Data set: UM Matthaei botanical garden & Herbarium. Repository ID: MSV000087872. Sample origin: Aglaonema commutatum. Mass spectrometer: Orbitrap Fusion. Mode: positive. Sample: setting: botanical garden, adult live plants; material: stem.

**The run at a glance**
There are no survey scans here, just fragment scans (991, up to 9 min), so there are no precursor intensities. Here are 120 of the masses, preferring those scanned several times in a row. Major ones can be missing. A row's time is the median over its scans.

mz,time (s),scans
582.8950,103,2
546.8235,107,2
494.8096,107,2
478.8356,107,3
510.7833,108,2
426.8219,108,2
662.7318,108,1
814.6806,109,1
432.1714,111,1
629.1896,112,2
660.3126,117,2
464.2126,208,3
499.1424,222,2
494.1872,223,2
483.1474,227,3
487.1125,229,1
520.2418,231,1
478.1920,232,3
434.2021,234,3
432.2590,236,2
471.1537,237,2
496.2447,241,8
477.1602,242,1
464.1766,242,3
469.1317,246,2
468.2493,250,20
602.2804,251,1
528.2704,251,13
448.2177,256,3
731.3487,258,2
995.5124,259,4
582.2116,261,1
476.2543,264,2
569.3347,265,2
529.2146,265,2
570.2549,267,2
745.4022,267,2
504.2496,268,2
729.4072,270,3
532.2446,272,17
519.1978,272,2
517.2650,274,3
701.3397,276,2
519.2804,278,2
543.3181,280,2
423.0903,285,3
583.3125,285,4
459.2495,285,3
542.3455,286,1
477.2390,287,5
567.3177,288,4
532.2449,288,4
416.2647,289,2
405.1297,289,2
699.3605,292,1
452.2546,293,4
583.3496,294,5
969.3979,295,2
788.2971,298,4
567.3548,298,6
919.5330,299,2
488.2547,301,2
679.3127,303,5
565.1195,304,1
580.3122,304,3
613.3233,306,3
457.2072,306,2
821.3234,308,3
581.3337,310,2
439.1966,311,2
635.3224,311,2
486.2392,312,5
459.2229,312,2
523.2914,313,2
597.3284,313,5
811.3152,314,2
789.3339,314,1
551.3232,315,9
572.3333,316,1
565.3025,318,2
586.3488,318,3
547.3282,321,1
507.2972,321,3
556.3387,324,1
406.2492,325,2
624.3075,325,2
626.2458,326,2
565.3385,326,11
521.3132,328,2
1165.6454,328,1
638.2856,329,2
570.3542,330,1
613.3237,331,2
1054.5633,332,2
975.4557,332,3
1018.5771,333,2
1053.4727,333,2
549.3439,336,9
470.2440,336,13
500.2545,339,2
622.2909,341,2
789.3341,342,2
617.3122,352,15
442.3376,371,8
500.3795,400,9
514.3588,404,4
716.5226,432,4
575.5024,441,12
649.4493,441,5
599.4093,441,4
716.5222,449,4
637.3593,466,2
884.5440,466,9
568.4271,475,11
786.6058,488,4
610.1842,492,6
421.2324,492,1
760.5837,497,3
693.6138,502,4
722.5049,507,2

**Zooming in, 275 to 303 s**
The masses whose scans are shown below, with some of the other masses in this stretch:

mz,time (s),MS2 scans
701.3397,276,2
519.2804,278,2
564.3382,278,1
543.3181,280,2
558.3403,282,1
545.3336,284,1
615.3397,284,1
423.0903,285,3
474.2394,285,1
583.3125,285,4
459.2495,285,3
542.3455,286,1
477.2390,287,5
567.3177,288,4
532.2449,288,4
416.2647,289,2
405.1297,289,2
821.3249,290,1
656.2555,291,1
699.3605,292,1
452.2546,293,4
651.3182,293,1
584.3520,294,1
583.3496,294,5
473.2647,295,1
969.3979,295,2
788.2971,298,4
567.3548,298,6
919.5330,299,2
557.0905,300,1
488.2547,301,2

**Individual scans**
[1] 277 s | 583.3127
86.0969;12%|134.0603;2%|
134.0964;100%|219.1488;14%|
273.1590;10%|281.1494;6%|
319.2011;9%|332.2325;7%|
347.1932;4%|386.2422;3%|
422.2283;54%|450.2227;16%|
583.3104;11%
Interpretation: Ion C31H43N4O7+, likely [M+H]+ of C31H42N4O7; structure open. Estimated probability 0.89.
Fragment ions: 86.0969 = C5H12N+; 134.0964 = C9H12N+; 219.1488 = C13H19N2O+; 273.1590 = C16H21N2O2+; 281.1494 = C14H21N2O4+; 319.2011 = C18H27N2O3+; 332.2325 = C19H30N3O2+; 422.2283 = C21H32N3O6+; 450.2227 = C22H32N3O7+; 583.3104 = precursor

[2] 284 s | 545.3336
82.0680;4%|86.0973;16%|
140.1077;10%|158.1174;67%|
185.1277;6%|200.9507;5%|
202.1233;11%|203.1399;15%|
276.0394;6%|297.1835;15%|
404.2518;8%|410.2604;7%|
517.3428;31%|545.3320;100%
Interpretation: Low-mass fragments fit 140.1077 C8H14NO+, 86.0973 C5H12N+. Commonly read as 86.0973 (leucine or isoleucine immonium), though other structures fit. Tentative formulas, best first: C27H50N2O7P+ 0.15. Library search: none.

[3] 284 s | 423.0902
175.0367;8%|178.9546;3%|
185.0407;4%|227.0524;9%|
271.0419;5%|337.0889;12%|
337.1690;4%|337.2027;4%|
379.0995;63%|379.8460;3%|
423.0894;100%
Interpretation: Ion C17H20NaO11+, likely [M+Na]+ of C17H20O11; structure open. Estimated probability 0.98. Likely class: Organooxygen compounds.
Fragment ions: 175.0367 = C8H8NaO3+; 227.0524 = C8H12NaO6+; 271.0419 = C9H12NaO8+; 337.0889 = C14H18NaO8+; 379.0995 = C16H20NaO9+; 423.0894 = precursor
Possible structures for C17H20O11 [M+Na]+ (probability): COC(=O)c1ccccc1OC1OC(COC(=O)CC(=O)O)C(O)C(O)C1O (in silico) 0.21; something else 0.79

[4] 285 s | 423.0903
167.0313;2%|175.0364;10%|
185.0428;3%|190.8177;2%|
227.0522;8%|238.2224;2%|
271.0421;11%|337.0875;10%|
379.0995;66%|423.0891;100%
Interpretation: Ion C17H20NaO11+, likely [M+Na]+ of C17H20O11; structure open. Estimated probability 0.99. Likely class: Organooxygen compounds.
Fragment ions: 175.0364 = C8H8NaO3+; 227.0522 = C8H12NaO6+; 271.0421 = C9H12NaO8+; 379.0995 = C16H20NaO9+; 423.0891 = precursor
Possible structures for C17H20O11 [M+Na]+ (probability): COC(=O)c1ccccc1OC1OC(COC(=O)CC(=O)O)C(O)C(O)C1O (in silico) 0.21; something else 0.79

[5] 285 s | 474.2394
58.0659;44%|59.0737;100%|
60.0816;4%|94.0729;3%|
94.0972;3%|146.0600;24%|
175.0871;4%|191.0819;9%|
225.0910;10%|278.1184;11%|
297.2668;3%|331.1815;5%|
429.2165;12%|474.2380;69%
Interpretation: Low-mass fragments fit 58.0659 C3H8N+. Tentative formulas, best first: C28H32N3O4+ 0.16. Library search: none.

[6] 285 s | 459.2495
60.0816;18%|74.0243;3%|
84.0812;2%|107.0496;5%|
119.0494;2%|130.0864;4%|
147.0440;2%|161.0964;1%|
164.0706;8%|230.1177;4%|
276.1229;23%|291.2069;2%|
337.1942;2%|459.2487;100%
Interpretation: Best ion formula, uncertain: C25H35N2O6+. This ion alone may not settle the call. Estimated probability 0.51.
Fragment ions: 60.0816 = C3H10N+; 74.0243 = C2H4NO2+; 84.0812 = C5H10N+; 107.0496 = C7H7O+; 119.0494 = C8H7O+; 130.0864 = C6H12NO2+; 147.0440 = C9H7O2+; 161.0964 = C11H13O+; 164.0706 = C9H10NO2+; 230.1177 = C14H16NO2+; 276.1229 = C15H18NO4+; 291.2069 = C17H27N2O2+; 459.2487 = precursor

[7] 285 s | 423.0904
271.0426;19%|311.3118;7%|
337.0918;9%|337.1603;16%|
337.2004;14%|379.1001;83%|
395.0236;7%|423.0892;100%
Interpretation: Ion C17H20NaO11+, likely [M+Na]+ of C17H20O11; structure open. Estimated probability 0.93. Likely class: Organooxygen compounds.
Fragment ions: 271.0426 = C9H12NaO8+; 337.0918 = C16H17O8+; 379.1001 = C16H20NaO9+; 423.0892 = precursor
Possible structures for C17H20O11 [M+Na]+ (probability): COC(=O)c1ccccc1OC1OC(COC(=O)CC(=O)O)C(O)C(O)C1O (in silico) 0.21; something else 0.79

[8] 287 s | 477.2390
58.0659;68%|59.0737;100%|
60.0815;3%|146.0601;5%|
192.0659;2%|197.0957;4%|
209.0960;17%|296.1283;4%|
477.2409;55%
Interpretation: Tentative formulas, best first: C28H33N2O5+ 0.63. Under C28H33N2O5+: fragments: 209.0960 C15H13O+, 146.0601 C9H8NO+, 58.0659 C3H8N+. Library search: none.

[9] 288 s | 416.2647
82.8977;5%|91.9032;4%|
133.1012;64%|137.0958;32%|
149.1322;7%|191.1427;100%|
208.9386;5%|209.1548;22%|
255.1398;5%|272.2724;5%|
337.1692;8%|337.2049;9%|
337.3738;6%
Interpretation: Ion C21H38NO7+, likely [M+NH4]+ of C21H34O7; structure open. Estimated probability 0.72.
Fragment ions: 133.1012 = C10H13+; 137.0958 = C9H13O+; 149.1322 = C11H17+; 191.1427 = C13H19O+; 209.1548 = C13H21O2+

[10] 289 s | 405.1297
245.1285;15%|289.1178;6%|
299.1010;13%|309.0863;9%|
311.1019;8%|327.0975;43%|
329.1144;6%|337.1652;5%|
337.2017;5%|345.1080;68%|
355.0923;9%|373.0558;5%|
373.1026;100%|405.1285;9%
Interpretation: Ion C19H21N2O8+, likely [M+H]+ of C19H20N2O8; structure open. Estimated probability 0.85.
Fragment ions: 245.1285 = C14H17N2O2+; 289.1178 = C15H17N2O4+; 299.1010 = C13H17NO7+•; 309.0863 = C17H13N2O4+; 311.1019 = C17H15N2O4+; 327.0975 = C17H15N2O5+; 329.1144 = C17H17N2O5+; 345.1080 = C17H17N2O6+; 355.0923 = C18H15N2O6+; 373.1026 = C18H17N2O7+; 405.1285 = precursor

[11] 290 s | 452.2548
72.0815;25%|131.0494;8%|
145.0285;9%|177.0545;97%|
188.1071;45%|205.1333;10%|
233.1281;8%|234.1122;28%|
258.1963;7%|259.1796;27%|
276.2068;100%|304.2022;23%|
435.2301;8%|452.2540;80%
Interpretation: Ion C26H34N3O4+, likely [M+H]+ of C26H33N3O4; structure open. Estimated probability 0.98.
Fragment ions: 72.0815 = C4H10N+; 131.0494 = C9H7O+; 145.0285 = C9H5O2+; 177.0545 = C10H9O3+; 188.1071 = C12H14NO+; 205.1333 = C12H17N2O+; 233.1281 = C13H17N2O2+; 234.1122 = C13H16NO3+; 258.1963 = C16H24N3+; 259.1796 = C16H23N2O+; 276.2068 = C16H26N3O+; 304.2022 = C17H26N3O2+; 435.2301 = C26H31N2O4+; 452.2540 = precursor
Possible structures for C26H33N3O4 [M+H]+ (probability): COc1cc(C=CC(=O)N(CCCCN)CCCNC(=O)C=Cc2ccccc2)ccc1O (in silico) 0.12; COc1cc(C=CC(=O)NCCCCNCCCNC(=O)C=Cc2ccccc2)ccc1O (in silico) 0.03; something else 0.85

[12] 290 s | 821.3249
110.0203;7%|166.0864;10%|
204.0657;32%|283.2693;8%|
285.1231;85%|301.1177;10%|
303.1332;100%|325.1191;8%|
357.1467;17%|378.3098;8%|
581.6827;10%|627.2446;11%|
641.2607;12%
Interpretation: Ion C41H49N4O14+, likely [M+H]+ of C41H48N4O14; structure open. Estimated probability 0.97. Likely class: Tetrapyrroles and derivatives.
Fragment ions: 166.0864 = C9H12NO2+; 204.0657 = C11H10NO3+; 285.1231 = C16H17N2O3+; 301.1177 = C16H17N2O4+; 303.1332 = C16H19N2O4+; 325.1191 = C18H17N2O4+; 357.1467 = C19H21N2O5+; 641.2607 = C35H37N4O8+
Possible structures (probability): COC(=O)C1C(=O)c2c([nH]c(Cc3[nH]c(C=O)c(C)c3CCOC3OC(CO)C(O)C(O)C3O)c2C)C1c1[nH]c(C=C2NC(=O)C(C3CO3)=C2C)c(C)c1CCC(=O)O as [M+H]+ (in silico) 0.10; Ep-PxB-2, COC(=O)C1C(=O)c2c([nH]c(Cc3[nH]c(C=O)c(C)c3CCOC3OC(CO)C(O)C(O)C3O)c2C)C1c1[nH]c(C=C2NC(=O)C(C(O)CO)=C2C)c(C)c1CCC(=O)O as [M+H-H2O]+ 0.04; COC(=O)C1C(=O)c2c([nH]c(Cc3[nH]c(C=O)c(C)c3CCOC3OC(CO)C=C(O)C3O)c2C)C1c1[nH]c(C=C2NC(=O)C(C(O)CO)=C2C)c(C)c1CCC(=O)O as [M+H]+ (in silico) 0.03; something else 0.83

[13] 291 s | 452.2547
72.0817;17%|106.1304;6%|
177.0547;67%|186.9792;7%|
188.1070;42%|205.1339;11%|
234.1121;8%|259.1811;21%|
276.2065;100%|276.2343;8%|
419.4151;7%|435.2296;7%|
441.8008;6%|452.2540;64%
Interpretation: Ion C26H34N3O4+, likely [M+H]+ of C26H33N3O4; structure open. Estimated probability 0.99.
Fragment ions: 72.0817 = C4H10N+; 177.0547 = C10H9O3+; 188.1070 = C12H14NO+; 205.1339 = C12H17N2O+; 234.1121 = C13H16NO3+; 259.1811 = C16H23N2O+; 276.2065 = C16H26N3O+; 435.2296 = C26H31N2O4+; 452.2540 = precursor
Possible structures for C26H33N3O4 [M+H]+ (probability): COc1cc(C=CC(=O)N(CCCCN)CCCNC(=O)C=Cc2ccccc2)ccc1O (in silico) 0.12; COc1cc(C=CC(=O)NCCCCNCCCNC(=O)C=Cc2ccccc2)ccc1O (in silico) 0.03; something else 0.85

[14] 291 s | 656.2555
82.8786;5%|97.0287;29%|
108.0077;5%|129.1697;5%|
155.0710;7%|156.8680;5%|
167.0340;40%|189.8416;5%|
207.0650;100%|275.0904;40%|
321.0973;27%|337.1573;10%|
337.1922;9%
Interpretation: Ion C30H42NO15+, likely [M+NH4]+ of C30H38O15; structure open. Estimated probability 0.85. Likely class: Cinnamic acids and derivatives.
Fragment ions: 97.0287 = C5H5O2+; 155.0710 = C8H11O3+; 167.0340 = C8H7O4+; 207.0650 = C11H11O4+; 275.0904 = C15H15O5+; 321.0973 = C16H17O7+; 337.1573 = C25H21O+
Possible structures for C30H38O15 [M+NH4]+ (probability): COc1cc(C=CC(=O)OCC2(O)COC(OCC3OC(OCCc4ccc(O)cc4)C(O)C(O)C3O)C2O)cc(OC)c1O (in silico) 0.12; COc1cc(C=CC(=O)OCC2(O)COC(OC3C(OCCc4ccc(O)cc4)OC(CO)C(O)C3O)C2O)cc(OC)c1O (in silico) 0.04; something else 0.84

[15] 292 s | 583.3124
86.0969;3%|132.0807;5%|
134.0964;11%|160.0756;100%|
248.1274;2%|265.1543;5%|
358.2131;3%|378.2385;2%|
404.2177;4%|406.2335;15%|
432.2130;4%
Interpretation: Ion C31H43N4O7+, likely [M+H]+ of C31H42N4O7; structure open. Estimated probability 0.71.
Fragment ions: 132.0807 = C9H10N+; 134.0964 = C9H12N+; 160.0756 = C10H10NO+; 265.1543 = C14H21N2O3+; 404.2177 = C21H30N3O5+; 406.2335 = C21H32N3O5+; 432.2130 = C22H30N3O6+

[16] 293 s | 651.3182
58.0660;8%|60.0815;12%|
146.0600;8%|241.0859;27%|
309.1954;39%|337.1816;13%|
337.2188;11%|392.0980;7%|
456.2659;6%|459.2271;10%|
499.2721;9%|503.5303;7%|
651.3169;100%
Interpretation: Low-mass fragments fit 60.0815 C3H10N+, 58.0660 C3H8N+. Formula: undetermined. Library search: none.

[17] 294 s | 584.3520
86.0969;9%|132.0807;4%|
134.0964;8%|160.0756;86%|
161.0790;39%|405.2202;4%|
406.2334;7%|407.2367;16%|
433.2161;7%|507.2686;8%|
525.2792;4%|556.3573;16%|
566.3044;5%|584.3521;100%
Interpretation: Best ion formula, uncertain: C33H50N3O4S+. Estimated probability 0.59.
Fragment ions: 86.0969 = C5H12N+; 132.0807 = C9H10N+; 134.0964 = C9H12N+; 160.0756 = C10H10NO+; 405.2202 = C22H33N2O3S+; 433.2161 = C23H33N2O4S+; 507.2686 = C30H39N2O3S+; 525.2792 = C30H41N2O4S+; 556.3573 = C32H50N3O3S+; 584.3521 = precursor

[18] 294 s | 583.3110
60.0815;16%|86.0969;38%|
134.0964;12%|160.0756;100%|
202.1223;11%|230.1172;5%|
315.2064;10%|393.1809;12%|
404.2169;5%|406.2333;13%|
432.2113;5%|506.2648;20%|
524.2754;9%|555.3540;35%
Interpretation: Best ion formula, uncertain: C31H43N4O7+. Estimated probability 0.76.
Fragment ions: 60.0815 = C3H10N+; 86.0969 = C5H12N+; 134.0964 = C9H12N+; 160.0756 = C10H10NO+; 202.1223 = C13H16NO+; 230.1172 = C14H16NO2+; 315.2064 = C19H27N2O2+; 393.1809 = C23H25N2O4+; 404.2169 = C21H30N3O5+; 406.2333 = C21H32N3O5+; 432.2113 = C22H30N3O6+; 506.2648 = C29H36N3O5+; 524.2754 = C29H38N3O6+

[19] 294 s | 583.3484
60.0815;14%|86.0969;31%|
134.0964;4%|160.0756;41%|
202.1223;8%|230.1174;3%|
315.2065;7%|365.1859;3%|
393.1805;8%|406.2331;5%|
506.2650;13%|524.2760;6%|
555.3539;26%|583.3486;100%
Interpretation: Mass differences fit CO to 555.3539, C3H9N to 524.2760. Low-mass fragments fit 134.0964 C9H12N+, 86.0969 C5H12N+, 60.0815 C3H10N+. Commonly read as 86.0969 (leucine or isoleucine immonium), though other structures fit. Formula: undetermined. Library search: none.

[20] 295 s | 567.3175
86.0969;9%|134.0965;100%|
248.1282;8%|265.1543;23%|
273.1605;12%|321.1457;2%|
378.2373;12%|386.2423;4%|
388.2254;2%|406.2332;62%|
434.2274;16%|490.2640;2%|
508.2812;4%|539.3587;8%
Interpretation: Ion C31H43N4O6+, likely [M+H]+ of C31H42N4O6; structure open. A better scan would help confirm this. Estimated probability 0.89.
Fragment ions: 86.0969 = C5H12N+; 134.0965 = C9H12N+; 248.1282 = C14H18NO3+; 265.1543 = C14H21N2O3+; 273.1605 = C16H21N2O2+; 378.2373 = C20H32N3O4+; 406.2332 = C21H32N3O5+; 434.2274 = C22H32N3O6+
Possible structures for C31H42N4O6 [M+H]+ (probability): CNC(Cc1ccccc1)C(=O)NC1C(=O)NC(CC(C)C)C(=O)NC(C(=O)O)Cc2ccc(cc2)OC1C(C)C (in silico) 0.09; CCC(C)C1NC(=O)C(NC(=O)C(Cc2ccccc2)NC)C(C(C)C)Oc2ccc(cc2)CC(C(=O)O)NC1=O (in silico) 0.07; something else 0.84

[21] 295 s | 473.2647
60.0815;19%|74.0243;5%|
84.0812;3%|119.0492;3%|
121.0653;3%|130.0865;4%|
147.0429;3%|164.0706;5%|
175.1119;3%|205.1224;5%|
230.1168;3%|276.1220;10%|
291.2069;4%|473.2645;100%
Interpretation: Low-mass fragments fit 130.0865 C6H12NO2+, 121.0653 C8H9O+, 84.0812 C5H10N+, 74.0243 C2H4NO2+, 60.0815 C3H10N+. Commonly read as 84.0812 (lysine or pipecolate immonium), though other structures fit. Tentative formulas, best first: C26H37N2O6+ 0.30. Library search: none.

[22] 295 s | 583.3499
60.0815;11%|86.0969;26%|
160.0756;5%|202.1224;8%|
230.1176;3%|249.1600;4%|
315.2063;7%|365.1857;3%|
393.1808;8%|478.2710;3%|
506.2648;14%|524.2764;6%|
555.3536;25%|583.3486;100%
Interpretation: Mass differences fit CO to 555.3536, C3H9N to 524.2764. Low-mass fragments fit 86.0969 C5H12N+, 60.0815 C3H10N+. Commonly read as 86.0969 (leucine or isoleucine immonium), though other structures fit. Formula: undetermined. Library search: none.

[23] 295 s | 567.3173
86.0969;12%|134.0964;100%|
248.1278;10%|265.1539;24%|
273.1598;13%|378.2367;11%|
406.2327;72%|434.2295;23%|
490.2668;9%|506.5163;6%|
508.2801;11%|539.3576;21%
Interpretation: Ion C31H43N4O6+, likely [M+H]+ of C31H42N4O6; structure open. A better scan would help confirm this. Estimated probability 0.92.
Fragment ions: 86.0969 = C5H12N+; 134.0964 = C9H12N+; 248.1278 = C14H18NO3+; 265.1539 = C14H21N2O3+; 273.1598 = C16H21N2O2+; 406.2327 = C21H32N3O5+; 434.2295 = C22H32N3O6+; 508.2801 = C29H38N3O5+
Possible structures for C31H42N4O6 [M+H]+ (probability): CNC(Cc1ccccc1)C(=O)NC1C(=O)NC(CC(C)C)C(=O)NC(C(=O)O)Cc2ccc(cc2)OC1C(C)C (in silico) 0.10; CCC(C)C1NC(=O)C(NC(=O)C(Cc2ccccc2)NC)C(C(C)C)Oc2ccc(cc2)CC(C(=O)O)NC1=O (in silico) 0.07; something else 0.83

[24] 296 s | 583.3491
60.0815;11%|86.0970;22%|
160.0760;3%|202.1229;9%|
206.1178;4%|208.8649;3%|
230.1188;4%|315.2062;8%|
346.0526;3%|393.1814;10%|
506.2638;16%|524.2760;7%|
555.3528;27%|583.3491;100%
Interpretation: Mass differences fit CO to 555.3528, C3H9N to 524.2760. Low-mass fragments fit 86.0970 C5H12N+, 60.0815 C3H10N+. Commonly read as 86.0970 (leucine or isoleucine immonium), though other structures fit. Formula: undetermined. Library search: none.

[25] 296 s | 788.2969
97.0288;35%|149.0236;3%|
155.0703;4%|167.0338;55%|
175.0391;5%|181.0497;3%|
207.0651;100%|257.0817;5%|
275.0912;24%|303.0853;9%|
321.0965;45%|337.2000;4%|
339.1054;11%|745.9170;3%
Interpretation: Ion C35H50NO19+, likely [M+NH4]+ of C35H46O19; structure open. Estimated probability 0.92. Likely class: Cinnamic acids and derivatives.
Fragment ions: 97.0288 = C5H5O2+; 155.0703 = C8H11O3+; 167.0338 = C8H7O4+; 175.0391 = C10H7O3+; 207.0651 = C11H11O4+; 257.0817 = C15H13O4+; 275.0912 = C15H15O5+; 303.0853 = C16H15O6+; 321.0965 = C16H17O7+

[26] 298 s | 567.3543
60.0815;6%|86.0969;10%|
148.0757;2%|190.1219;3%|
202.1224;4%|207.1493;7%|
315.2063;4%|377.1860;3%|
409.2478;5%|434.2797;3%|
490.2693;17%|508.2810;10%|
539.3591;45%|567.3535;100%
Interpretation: Mass differences fit CO to 539.3591, C3H9N to 508.2810. Low-mass fragments fit 86.0969 C5H12N+, 60.0815 C3H10N+. Commonly read as 86.0969 (leucine or isoleucine immonium), though other structures fit. Formula: undetermined. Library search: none.

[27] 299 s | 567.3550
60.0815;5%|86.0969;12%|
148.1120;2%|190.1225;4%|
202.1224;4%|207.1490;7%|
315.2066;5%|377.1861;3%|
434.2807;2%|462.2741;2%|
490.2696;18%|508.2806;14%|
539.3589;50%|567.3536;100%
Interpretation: Mass differences fit CO to 539.3589, C3H9N to 508.2806. Low-mass fragments fit 86.0969 C5H12N+, 60.0815 C3H10N+. Commonly read as 86.0969 (leucine or isoleucine immonium), though other structures fit. Formula: undetermined. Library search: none.

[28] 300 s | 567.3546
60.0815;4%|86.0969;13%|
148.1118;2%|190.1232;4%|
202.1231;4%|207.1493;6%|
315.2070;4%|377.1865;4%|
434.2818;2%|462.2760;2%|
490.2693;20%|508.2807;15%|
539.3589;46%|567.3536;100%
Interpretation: Mass differences fit CO to 539.3589, C3H9N to 508.2807. Low-mass fragments fit 86.0969 C5H12N+, 60.0815 C3H10N+. Commonly read as 86.0969 (leucine or isoleucine immonium), though other structures fit. Formula: undetermined. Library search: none.

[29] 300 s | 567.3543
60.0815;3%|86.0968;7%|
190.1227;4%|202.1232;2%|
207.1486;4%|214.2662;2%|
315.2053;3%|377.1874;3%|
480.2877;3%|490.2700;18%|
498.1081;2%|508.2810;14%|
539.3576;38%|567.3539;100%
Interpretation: Mass differences fit C3H9N to 508.2810. Low-mass fragments fit 86.0968 C5H12N+, 60.0815 C3H10N+. Commonly read as 86.0968 (leucine or isoleucine immonium), though other structures fit. Formula: undetermined. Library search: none.

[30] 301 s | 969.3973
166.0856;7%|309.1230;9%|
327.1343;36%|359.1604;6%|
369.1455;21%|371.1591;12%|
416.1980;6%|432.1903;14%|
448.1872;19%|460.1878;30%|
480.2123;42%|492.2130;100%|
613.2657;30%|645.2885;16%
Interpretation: Ion C47H61N4O18+, likely [M+H]+ of C47H60N4O18; structure open. Estimated probability 0.88. Likely class: Tetrapyrroles and derivatives.
Fragment ions: 166.0856 = C9H12NO2+; 309.1230 = C18H17N2O3+; 327.1343 = C18H19N2O4+; 359.1604 = C19H23N2O5+; 369.1455 = C20H21N2O5+; 371.1591 = C20H23N2O5+; 416.1980 = C25H26N3O3+; 448.1872 = C25H26N3O5+; 460.1878 = C26H26N3O5+; 480.2123 = C26H30N3O6+; 492.2130 = C27H30N3O6+
Possible structures for C47H60N4O18 [M+H]+ (probability): C=CC1=C(C)C(Cc2[nH]c(C3c4[nH]c(Cc5[nH]c(C=O)c(C)c5CCOC5OC(COC6OC(CO)C(O)C(O)C6O)C(O)C(O)C5O)c(C)c4C(=O)C3C(=O)OC)c(CCC(=O)O)c2C)NC1=O (in silico) 0.04; C=CC1=C(C)C(Cc2[nH]c(C3c4[nH]c(Cc5[nH]c(C=O)c(C)c5CCOC5OC(CO)C(O)C(O)C5OC5OC(CO)C(O)C(O)C5O)c(C)c4C(=O)C3C(=O)OC)c(CCC(=O)O)c2C)NC1=O (in silico) 0.03; C=CC1=C(C)C(Cc2[nH]c(C3c4[nH]c(Cc5[nH]c(C=O)c(C)c5CCOC5OC(CO)C(O)C(O)C5O)c(C)c4C(=O)C3C(=O)OC)c(CCC(=O)OC3OC(CO)C(O)C(O)C3O)c2C)NC1=O (in silico) 0.03; something else 0.90

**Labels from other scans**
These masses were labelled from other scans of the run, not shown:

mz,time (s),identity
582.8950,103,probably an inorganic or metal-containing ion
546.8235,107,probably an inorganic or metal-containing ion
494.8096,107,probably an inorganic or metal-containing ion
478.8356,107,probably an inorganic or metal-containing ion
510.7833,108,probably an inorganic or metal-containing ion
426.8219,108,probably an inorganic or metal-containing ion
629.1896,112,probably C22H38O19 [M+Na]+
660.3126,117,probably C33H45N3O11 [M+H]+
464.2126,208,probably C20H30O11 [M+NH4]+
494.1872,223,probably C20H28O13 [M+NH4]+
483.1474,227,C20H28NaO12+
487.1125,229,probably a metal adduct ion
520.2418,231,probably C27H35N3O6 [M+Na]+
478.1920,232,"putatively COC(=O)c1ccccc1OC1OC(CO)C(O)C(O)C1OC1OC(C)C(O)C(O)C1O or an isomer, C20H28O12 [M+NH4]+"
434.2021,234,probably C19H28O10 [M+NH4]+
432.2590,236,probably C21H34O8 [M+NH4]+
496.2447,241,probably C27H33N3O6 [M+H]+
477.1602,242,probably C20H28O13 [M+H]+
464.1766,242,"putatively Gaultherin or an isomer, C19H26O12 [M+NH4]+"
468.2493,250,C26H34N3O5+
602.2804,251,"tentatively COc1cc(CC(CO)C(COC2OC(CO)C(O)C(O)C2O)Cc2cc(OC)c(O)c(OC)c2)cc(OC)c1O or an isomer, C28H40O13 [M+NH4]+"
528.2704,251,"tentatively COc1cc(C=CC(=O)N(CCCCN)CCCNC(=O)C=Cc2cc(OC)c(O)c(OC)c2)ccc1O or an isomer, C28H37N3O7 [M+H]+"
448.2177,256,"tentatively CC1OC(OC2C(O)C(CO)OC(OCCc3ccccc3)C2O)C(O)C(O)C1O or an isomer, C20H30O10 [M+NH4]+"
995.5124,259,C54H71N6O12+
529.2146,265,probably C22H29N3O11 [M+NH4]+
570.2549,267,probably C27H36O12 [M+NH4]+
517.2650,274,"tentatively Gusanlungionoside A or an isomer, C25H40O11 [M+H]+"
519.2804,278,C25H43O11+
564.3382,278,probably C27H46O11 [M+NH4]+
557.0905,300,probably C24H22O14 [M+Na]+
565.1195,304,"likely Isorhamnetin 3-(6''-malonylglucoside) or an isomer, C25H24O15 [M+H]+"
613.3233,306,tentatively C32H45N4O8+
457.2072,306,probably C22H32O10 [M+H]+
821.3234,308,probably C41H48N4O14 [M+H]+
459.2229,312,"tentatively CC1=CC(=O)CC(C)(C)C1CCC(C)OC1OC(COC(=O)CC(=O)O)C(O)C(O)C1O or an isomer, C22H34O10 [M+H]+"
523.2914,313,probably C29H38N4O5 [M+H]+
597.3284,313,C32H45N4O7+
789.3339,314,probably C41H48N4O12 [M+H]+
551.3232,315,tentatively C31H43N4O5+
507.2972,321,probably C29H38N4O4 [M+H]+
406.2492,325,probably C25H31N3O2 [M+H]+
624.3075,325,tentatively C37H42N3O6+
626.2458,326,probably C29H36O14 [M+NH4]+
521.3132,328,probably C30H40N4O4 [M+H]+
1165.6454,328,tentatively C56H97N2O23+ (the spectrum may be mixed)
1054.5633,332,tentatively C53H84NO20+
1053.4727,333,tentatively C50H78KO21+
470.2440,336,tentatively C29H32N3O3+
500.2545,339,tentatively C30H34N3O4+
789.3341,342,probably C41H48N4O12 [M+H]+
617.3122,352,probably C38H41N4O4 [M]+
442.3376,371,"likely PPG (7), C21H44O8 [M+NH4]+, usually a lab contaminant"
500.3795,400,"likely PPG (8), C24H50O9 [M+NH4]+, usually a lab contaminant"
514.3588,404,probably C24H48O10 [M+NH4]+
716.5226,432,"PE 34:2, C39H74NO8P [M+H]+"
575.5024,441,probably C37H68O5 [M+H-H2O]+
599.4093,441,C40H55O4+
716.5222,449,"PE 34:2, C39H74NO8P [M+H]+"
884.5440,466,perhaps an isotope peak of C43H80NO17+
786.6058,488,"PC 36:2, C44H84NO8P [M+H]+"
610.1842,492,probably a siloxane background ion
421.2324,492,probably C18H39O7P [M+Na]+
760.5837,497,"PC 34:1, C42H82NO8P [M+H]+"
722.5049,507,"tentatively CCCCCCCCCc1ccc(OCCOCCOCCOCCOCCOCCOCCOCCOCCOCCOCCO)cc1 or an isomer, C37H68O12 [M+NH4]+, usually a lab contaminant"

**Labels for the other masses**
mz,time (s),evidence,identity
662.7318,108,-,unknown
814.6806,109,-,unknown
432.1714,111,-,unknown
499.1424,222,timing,probably [M+Na]+ of the molecule that gives 494.1872 (C20H28O13)
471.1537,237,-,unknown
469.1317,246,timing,probably [M+Na]+ of the molecule that gives 464.1766 (putatively Gaultherin or an isomer)
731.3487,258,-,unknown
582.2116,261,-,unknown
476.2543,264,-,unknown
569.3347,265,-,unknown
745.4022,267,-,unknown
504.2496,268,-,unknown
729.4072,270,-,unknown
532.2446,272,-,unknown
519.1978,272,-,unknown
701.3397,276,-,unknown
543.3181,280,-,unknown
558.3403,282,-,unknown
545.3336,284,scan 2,unknown
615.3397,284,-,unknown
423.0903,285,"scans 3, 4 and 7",probably C17H20O11 [M+Na]+
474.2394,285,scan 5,unknown
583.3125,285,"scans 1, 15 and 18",probably C31H42N4O7 [M+H]+
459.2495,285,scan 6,tentatively C25H35N2O6+
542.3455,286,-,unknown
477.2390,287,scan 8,unknown
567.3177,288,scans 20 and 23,probably C31H42N4O6 [M+H]+
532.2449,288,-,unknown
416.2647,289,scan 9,probably C21H34O7 [M+NH4]+
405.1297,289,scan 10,probably C19H20N2O8 [M+H]+
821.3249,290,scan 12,probably C41H48N4O14 [M+H]+
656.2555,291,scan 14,probably C30H38O15 [M+NH4]+
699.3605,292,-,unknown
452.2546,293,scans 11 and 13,probably C26H33N3O4 [M+H]+
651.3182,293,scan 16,unknown
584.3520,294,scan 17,tentatively C33H50N3O4S+
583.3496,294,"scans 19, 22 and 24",unknown
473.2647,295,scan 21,unknown
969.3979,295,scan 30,probably C47H60N4O18 [M+H]+
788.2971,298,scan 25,probably C35H46O19 [M+NH4]+
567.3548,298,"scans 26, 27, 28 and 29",unknown
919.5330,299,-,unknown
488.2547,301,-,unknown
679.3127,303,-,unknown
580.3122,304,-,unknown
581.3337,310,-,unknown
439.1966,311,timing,probably [M+H-H2O]+ of the molecule that gives 457.2072 (C22H32O10)
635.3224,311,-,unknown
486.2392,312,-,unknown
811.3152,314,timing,probably [M+Na]+ of the molecule that gives 789.3339 (C41H48N4O12)
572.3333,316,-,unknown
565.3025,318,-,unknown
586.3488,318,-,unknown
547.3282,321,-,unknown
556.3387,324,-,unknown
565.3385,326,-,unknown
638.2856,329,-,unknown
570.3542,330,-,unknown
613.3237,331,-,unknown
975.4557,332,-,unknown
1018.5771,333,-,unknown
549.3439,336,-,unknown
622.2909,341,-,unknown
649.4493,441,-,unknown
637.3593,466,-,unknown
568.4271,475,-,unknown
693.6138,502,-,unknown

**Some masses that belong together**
- At 223 s, 2 masses probably come from one molecule, C20H28O13: 494.1872 [M+NH4]+ and 499.1424 [M+Na]+.
- At 242 s, 2 masses probably come from one molecule, putatively Gaultherin or an isomer (C19H26O12): 464.1766 [M+NH4]+ and 469.1317 [M+Na]+.
- At 306 s, 2 masses probably come from one molecule, C22H32O10: 457.2072 [M+H]+ and 439.1966 [M+H-H2O]+.
- At 314 s, 2 masses probably come from one molecule, C41H48N4O12: 789.3339 [M+H]+ and 811.3152 [M+Na]+.